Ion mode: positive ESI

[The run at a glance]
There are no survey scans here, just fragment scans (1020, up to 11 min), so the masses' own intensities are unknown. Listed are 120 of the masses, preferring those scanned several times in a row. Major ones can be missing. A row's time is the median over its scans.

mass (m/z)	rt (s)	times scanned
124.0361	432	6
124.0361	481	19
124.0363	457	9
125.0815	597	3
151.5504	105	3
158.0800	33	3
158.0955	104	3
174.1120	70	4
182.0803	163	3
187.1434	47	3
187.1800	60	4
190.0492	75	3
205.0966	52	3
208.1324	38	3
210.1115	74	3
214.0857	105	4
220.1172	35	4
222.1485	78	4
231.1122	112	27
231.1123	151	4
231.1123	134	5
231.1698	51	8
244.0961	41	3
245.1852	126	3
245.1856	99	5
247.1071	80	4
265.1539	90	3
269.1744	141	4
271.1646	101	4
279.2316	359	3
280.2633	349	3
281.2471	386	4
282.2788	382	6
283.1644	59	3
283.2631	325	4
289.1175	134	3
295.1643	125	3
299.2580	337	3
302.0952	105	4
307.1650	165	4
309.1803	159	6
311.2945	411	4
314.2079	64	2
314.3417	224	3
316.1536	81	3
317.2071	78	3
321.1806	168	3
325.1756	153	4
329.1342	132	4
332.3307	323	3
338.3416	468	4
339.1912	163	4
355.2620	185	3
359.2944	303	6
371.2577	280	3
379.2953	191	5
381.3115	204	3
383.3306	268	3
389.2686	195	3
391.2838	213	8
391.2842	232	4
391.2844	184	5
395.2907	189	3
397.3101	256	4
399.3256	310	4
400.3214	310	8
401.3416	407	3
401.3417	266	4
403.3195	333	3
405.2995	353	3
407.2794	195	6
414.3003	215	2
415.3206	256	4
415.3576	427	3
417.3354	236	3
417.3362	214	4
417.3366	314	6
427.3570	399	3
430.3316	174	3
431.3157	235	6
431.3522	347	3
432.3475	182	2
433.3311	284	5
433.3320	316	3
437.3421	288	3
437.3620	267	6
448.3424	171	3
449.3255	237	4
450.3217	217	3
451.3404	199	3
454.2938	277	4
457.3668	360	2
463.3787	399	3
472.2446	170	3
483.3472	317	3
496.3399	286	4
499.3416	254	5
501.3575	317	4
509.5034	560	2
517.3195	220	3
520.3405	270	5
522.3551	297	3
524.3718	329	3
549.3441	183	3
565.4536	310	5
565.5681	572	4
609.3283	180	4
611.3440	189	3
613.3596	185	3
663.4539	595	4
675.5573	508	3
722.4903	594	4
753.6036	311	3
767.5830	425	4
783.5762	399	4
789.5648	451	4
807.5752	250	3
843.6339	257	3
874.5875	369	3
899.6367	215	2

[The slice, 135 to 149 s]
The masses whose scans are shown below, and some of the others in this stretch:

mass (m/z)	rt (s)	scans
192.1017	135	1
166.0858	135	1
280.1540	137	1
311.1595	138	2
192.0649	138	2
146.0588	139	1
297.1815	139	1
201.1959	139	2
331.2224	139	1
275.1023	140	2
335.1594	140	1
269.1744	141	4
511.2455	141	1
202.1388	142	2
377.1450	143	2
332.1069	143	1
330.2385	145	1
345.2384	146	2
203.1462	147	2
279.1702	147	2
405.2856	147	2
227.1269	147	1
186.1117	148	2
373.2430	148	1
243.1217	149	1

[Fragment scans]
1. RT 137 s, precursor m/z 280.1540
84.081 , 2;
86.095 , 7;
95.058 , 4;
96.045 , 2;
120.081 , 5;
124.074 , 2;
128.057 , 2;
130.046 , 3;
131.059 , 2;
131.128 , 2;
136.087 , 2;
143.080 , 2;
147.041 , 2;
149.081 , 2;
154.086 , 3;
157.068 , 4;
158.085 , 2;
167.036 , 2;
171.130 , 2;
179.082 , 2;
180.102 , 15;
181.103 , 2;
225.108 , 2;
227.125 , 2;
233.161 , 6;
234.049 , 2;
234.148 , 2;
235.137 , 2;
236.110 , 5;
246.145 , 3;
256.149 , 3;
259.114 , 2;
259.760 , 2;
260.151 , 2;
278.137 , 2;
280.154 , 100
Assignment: Tentative composition C15H22NO4+.

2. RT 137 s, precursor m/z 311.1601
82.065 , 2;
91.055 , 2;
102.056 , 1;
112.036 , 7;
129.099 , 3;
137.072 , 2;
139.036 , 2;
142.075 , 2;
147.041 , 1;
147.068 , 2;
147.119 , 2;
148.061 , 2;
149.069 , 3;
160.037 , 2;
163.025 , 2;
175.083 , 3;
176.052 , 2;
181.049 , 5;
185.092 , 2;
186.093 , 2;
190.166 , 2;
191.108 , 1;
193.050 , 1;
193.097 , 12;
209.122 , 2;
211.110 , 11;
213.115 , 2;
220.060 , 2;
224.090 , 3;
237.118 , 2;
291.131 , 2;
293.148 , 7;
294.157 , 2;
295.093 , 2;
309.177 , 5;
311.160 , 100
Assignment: Tentative composition C15H23N2O5+. The call may need more than this one scan.

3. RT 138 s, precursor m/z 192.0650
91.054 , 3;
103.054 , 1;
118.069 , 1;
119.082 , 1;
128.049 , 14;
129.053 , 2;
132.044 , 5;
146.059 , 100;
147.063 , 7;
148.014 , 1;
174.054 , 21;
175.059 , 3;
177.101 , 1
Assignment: Neutral formula C10H9NO3 ([M+H]+); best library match (2-oxo-2,3-dihydro-1H-indol-3-yl)acetic acid, SMILES c1cccc2c1C(CC(=O)O)C(=O)N2. Could also be O=C(O)Cc1c(O)[nH]c2ccccc12. Compound class: Indoles and derivatives.
Annotated peaks: 91.054 C7H7+ | 128.049 C9H6N+ loss of CH2O2 + H2O | 132.044 C8H6NO+ loss of C2H4O2 | 146.059 C9H8NO+ loss of CH2O2 | 174.054 C10H8NO2+ loss of H2O

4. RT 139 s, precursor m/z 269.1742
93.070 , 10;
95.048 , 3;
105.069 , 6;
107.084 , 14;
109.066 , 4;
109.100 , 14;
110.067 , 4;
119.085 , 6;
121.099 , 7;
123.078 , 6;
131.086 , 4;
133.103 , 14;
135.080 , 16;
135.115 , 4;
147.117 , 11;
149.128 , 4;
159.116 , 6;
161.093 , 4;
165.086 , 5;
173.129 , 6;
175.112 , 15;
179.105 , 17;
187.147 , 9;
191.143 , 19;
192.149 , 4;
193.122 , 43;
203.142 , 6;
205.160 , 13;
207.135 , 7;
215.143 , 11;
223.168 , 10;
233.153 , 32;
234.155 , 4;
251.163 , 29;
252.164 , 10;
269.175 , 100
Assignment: Ion formula C15H25O4+; adduct and structure open. (p = 1.00).
Annotated peaks: 93.070 C7H9+ | 95.048 C6H7O+ | 105.069 C8H9+ | 107.084 C8H11+ | 109.100 C8H13+ | 119.085 C9H11+ | 131.086 C10H11+ | 135.080 C9H11O+ | 147.117 C11H15+ | 159.116 C12H15+ | 175.112 C12H15O+ | 187.147 C14H19+ | 193.122 C12H17O2+ loss of C3H8O2 | 203.142 C14H19O+ | 215.143 C15H19O+ loss of 3 H2O | 223.168 C14H23O2+ loss of CH2O2 | 233.153 C15H21O2+ loss of 2 H2O | 251.163 C15H23O3+ loss of H2O | 269.175 precursor

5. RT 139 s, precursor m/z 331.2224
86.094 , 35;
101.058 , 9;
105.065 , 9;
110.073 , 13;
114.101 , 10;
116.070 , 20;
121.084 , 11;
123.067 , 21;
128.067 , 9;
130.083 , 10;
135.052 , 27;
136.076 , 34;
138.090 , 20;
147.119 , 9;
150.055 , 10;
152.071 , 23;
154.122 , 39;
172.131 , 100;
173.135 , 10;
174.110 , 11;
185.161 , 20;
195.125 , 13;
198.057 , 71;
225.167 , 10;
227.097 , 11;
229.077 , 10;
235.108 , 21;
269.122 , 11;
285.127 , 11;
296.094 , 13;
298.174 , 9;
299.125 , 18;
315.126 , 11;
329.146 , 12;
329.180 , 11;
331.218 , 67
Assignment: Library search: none. No confident formula. By mass alone: 116.070 C5H10NO2+, 105.065 C3H9N2O2+.

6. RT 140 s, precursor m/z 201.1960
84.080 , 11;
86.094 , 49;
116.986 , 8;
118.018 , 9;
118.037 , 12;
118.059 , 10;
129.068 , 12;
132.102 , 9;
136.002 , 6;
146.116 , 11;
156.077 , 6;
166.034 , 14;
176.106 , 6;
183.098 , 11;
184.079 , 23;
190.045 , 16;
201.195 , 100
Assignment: Tentative composition C11H25N2O+. Some main peaks are unassigned, so the spectrum may be mixed.

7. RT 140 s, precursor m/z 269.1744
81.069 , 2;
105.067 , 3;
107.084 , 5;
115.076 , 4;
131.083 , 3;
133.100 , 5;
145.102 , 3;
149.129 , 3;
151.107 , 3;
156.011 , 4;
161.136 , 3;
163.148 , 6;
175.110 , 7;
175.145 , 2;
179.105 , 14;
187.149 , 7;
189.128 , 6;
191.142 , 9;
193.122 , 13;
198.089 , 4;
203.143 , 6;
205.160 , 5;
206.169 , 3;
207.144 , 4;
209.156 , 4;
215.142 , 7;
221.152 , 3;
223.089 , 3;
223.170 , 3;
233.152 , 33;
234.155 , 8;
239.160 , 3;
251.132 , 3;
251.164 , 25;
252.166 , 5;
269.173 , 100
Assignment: Likely formula C15H24O4 ([M+H]+, ion C15H25O4+). (p = 0.84).
Annotated peaks: 81.069 C6H9+ | 107.084 C8H11+ | 145.102 C11H13+ | 163.148 C12H19+ | 175.110 C12H15O+ | 179.105 C11H15O2+ loss of C4H10O2 | 191.142 C13H19O+ loss of C2H6O3 | 193.122 C12H17O2+ loss of C3H8O2 | 198.089 C10H14O4+• | 203.143 C14H19O+ | 215.142 C15H19O+ loss of 3 H2O | 221.152 C14H21O2+ loss of CH4O2 | 233.152 C15H21O2+ loss of 2 H2O | 251.164 C15H23O3+ loss of H2O | 269.173 precursor
Candidates for C15H24O4 [M+H]+, with the chance of each: Deoxydihydro-artemisinin, CC1CCC2C(C)C(O)OC3OC4(C)CCC1C32O4 (0.10) | CC1CCC2C(C)COC3OC4(C)CCC1C32OO4 (0.03) | other (0.87)

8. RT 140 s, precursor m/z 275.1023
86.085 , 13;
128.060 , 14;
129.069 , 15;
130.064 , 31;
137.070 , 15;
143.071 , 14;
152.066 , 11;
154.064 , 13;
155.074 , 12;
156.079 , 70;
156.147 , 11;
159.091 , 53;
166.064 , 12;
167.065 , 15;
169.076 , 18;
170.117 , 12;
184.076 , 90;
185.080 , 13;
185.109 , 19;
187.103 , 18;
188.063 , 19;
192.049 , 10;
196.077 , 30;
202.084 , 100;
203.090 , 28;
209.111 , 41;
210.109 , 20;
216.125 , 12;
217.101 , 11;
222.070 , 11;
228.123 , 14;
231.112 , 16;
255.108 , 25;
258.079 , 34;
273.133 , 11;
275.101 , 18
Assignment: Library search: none. No confident formula. Mass differences fit CO2 to 231.112. By mass alone: 159.091 C10H11N2+, 156.079 C11H10N+, 143.071 C7H11O3+, 130.064 C9H8N+, 129.069 C10H9+.

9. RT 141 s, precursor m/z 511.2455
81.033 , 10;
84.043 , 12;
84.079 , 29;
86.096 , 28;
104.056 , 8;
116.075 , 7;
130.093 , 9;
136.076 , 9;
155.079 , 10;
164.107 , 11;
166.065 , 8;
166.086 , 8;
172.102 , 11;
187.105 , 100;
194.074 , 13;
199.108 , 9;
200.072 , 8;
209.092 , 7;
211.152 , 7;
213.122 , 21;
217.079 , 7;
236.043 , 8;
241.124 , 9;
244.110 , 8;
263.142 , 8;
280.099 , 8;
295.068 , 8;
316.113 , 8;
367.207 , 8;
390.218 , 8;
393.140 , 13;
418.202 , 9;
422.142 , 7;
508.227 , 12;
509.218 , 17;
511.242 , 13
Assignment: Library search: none. No confident formula. By mass alone: 164.107 C10H14NO+, 86.096 C5H12N+.

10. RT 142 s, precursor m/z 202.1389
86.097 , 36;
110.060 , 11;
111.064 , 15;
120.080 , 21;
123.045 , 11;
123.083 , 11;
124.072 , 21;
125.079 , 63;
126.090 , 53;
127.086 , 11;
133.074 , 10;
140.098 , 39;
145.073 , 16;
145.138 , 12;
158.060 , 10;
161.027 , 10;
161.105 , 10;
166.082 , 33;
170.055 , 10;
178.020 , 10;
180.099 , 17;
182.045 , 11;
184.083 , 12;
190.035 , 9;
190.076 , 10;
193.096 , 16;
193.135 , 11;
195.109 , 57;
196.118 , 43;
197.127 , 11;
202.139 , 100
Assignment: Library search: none. No confident formula.

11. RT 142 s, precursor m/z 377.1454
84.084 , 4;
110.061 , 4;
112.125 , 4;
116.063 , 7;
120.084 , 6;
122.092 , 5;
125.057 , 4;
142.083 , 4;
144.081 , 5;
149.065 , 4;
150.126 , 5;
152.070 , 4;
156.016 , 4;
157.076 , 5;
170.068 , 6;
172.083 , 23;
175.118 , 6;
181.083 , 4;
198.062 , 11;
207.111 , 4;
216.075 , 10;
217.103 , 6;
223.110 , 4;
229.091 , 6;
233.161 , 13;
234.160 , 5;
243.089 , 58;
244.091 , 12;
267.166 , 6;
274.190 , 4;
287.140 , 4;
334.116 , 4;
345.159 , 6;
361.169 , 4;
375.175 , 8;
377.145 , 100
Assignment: Tentatively Riboflavin, Cc1cc2nc3c(=O)[nH]c(=O)nc-3n(CC(O)C(O)C(O)CO)c2cc1C (C17H20N4O6, [M+H]+). (p = 0.56). Likely class: Pteridines and derivatives.
Annotated peaks: 116.063 C9H8+• | 122.092 C3H12N3O2+ | 144.081 C10H10N+ | 152.070 C8H10NO2+ | 157.076 C10H9N2+ | 170.068 C7H10N2O3+• | 175.118 C6H15N4O2+ | 198.062 C8H10N2O4+• | 207.111 C11H15N2O2+ | 216.075 C11H10N3O2+ | 243.089 C14H13NO3+• | 377.145 precursor
Candidates for C17H20N4O6 [M+H]+, with the chance of each: Riboflavin, Cc1cc2nc3c(=O)[nH]c(=O)nc-3n(CC(O)C(O)C(O)CO)c2cc1C (0.56) | Cc1ccc2c(nc3c(=O)[nH]c(=O)nc-3n2CC(O)C(O)C(O)CO)c1C (0.08) | Cc1cc2nc3[nH]c(=O)n(CC(O)C(O)C(O)CO)c(=O)c3nc2cc1C (0.05) | other (0.31)

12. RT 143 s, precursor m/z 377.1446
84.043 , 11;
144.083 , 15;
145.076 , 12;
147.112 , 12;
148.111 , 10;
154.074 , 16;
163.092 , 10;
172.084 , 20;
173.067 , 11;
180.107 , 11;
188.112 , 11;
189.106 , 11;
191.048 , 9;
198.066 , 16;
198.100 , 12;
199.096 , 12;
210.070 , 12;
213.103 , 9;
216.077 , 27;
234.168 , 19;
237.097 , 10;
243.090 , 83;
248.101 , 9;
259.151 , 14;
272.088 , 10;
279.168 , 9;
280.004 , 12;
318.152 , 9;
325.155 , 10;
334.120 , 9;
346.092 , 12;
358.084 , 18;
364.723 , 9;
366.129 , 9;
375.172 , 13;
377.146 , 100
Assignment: Tentative composition C17H21N4O6+.

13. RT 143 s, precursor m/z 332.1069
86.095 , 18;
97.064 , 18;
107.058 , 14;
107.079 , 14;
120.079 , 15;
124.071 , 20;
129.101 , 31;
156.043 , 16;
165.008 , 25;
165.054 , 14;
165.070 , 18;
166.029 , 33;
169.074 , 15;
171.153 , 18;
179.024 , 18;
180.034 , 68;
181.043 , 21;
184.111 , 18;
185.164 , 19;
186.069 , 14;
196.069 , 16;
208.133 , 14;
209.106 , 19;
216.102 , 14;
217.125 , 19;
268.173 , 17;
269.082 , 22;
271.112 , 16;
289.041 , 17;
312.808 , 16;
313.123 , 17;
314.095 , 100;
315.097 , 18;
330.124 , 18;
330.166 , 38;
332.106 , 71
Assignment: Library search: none. No confident formula. Mass differences fit H2O to 314.095. By mass alone: 165.070 C13H9+, 86.095 C5H12N+.

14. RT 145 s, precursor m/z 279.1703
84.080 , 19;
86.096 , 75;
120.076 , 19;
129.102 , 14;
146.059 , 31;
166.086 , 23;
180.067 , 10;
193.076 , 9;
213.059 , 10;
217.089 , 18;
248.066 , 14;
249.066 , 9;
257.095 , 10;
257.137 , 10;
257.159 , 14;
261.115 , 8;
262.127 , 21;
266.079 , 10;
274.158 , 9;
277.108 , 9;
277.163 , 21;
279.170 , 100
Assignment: Likely formula C15H22N2O3 ([M+H]+, ion C15H23N2O3+).

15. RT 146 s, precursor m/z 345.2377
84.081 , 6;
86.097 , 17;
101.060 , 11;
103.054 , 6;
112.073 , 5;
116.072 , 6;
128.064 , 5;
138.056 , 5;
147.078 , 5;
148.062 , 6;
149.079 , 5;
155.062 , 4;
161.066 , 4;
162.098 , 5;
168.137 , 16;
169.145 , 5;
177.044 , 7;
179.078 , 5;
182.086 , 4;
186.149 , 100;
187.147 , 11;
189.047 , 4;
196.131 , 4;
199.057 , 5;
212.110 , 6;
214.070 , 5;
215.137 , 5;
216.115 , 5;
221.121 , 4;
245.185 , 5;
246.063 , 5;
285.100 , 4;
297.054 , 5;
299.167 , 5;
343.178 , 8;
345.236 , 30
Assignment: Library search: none. Ranked ion formulas (unconfirmed): C17H33N2O5+ 0.36. By mass alone: 103.054 C8H7+, 101.060 C5H9O2+, 86.097 C5H12N+, 84.081 C5H10N+.

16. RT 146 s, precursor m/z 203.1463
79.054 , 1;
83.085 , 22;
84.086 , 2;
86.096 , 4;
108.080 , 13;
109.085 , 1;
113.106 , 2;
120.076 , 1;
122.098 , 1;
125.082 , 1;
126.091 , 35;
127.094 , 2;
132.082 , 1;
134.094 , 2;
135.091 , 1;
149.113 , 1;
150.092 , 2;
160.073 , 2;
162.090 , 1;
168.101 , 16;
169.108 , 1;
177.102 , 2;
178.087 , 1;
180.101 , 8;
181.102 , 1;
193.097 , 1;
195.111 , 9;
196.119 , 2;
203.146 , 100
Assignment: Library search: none. No confident formula. By mass alone: 83.085 C6H11+.

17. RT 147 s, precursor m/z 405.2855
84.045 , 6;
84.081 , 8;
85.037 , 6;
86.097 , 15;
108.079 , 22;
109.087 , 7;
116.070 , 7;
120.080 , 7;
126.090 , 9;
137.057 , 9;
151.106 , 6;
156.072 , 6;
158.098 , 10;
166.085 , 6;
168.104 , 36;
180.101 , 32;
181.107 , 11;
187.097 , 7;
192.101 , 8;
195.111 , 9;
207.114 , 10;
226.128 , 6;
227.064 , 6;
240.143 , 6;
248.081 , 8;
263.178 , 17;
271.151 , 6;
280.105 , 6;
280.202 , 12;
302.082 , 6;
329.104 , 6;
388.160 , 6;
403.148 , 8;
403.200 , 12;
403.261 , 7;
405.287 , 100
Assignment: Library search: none. No confident formula. By mass alone: 120.080 C8H10N+, 116.070 C5H10NO2+, 86.097 C5H12N+, 84.081 C5H10N+, 84.045 C4H6NO+.

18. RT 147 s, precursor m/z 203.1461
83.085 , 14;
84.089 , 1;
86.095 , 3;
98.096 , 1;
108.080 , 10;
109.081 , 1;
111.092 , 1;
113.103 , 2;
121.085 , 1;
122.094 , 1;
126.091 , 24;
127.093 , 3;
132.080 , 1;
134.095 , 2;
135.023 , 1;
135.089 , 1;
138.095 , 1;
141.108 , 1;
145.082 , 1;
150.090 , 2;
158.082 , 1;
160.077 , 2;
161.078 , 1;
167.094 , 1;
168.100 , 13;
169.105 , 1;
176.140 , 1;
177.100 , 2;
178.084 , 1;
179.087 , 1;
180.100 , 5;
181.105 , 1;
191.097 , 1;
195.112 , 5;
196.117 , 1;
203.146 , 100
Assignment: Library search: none. No confident formula. By mass alone: 83.085 C6H11+.

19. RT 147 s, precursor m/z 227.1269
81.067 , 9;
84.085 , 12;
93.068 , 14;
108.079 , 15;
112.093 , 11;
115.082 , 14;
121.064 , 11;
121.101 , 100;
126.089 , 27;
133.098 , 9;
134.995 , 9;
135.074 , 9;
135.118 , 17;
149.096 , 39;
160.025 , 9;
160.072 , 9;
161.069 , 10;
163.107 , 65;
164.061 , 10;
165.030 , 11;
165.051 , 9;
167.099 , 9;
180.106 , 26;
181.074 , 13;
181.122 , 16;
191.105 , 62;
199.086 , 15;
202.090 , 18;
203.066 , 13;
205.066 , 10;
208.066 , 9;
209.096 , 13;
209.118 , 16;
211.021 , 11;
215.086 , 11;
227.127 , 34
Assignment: Ion formula C12H19O4+; adduct and structure open.

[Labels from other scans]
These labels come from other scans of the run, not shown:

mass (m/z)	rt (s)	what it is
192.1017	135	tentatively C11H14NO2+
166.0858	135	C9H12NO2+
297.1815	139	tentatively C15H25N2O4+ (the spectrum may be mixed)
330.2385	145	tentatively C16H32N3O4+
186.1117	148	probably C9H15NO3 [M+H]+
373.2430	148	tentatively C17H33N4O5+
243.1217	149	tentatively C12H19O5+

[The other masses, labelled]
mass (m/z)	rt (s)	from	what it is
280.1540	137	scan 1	tentatively C15H22NO4+
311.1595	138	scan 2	tentatively C15H23N2O5+
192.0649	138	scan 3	putatively (2-oxo-2,3-dihydro-1H-indol-3-yl)acetic acid or an isomer, C10H9NO3 [M+H]+
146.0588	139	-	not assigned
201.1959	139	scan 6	tentatively C11H25N2O+ (the spectrum may be mixed)
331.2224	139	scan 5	not assigned
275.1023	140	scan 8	not assigned
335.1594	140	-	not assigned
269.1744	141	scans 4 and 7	probably C15H24O4 [M+H]+
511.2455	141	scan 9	not assigned
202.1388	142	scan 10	not assigned
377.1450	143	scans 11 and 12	tentatively Riboflavin, C17H20N4O6 [M+H]+
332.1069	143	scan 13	not assigned
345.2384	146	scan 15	not assigned
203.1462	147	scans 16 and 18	not assigned
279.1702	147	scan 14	probably C15H22N2O3 [M+H]+
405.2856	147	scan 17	not assigned
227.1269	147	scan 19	probably C12H19O4+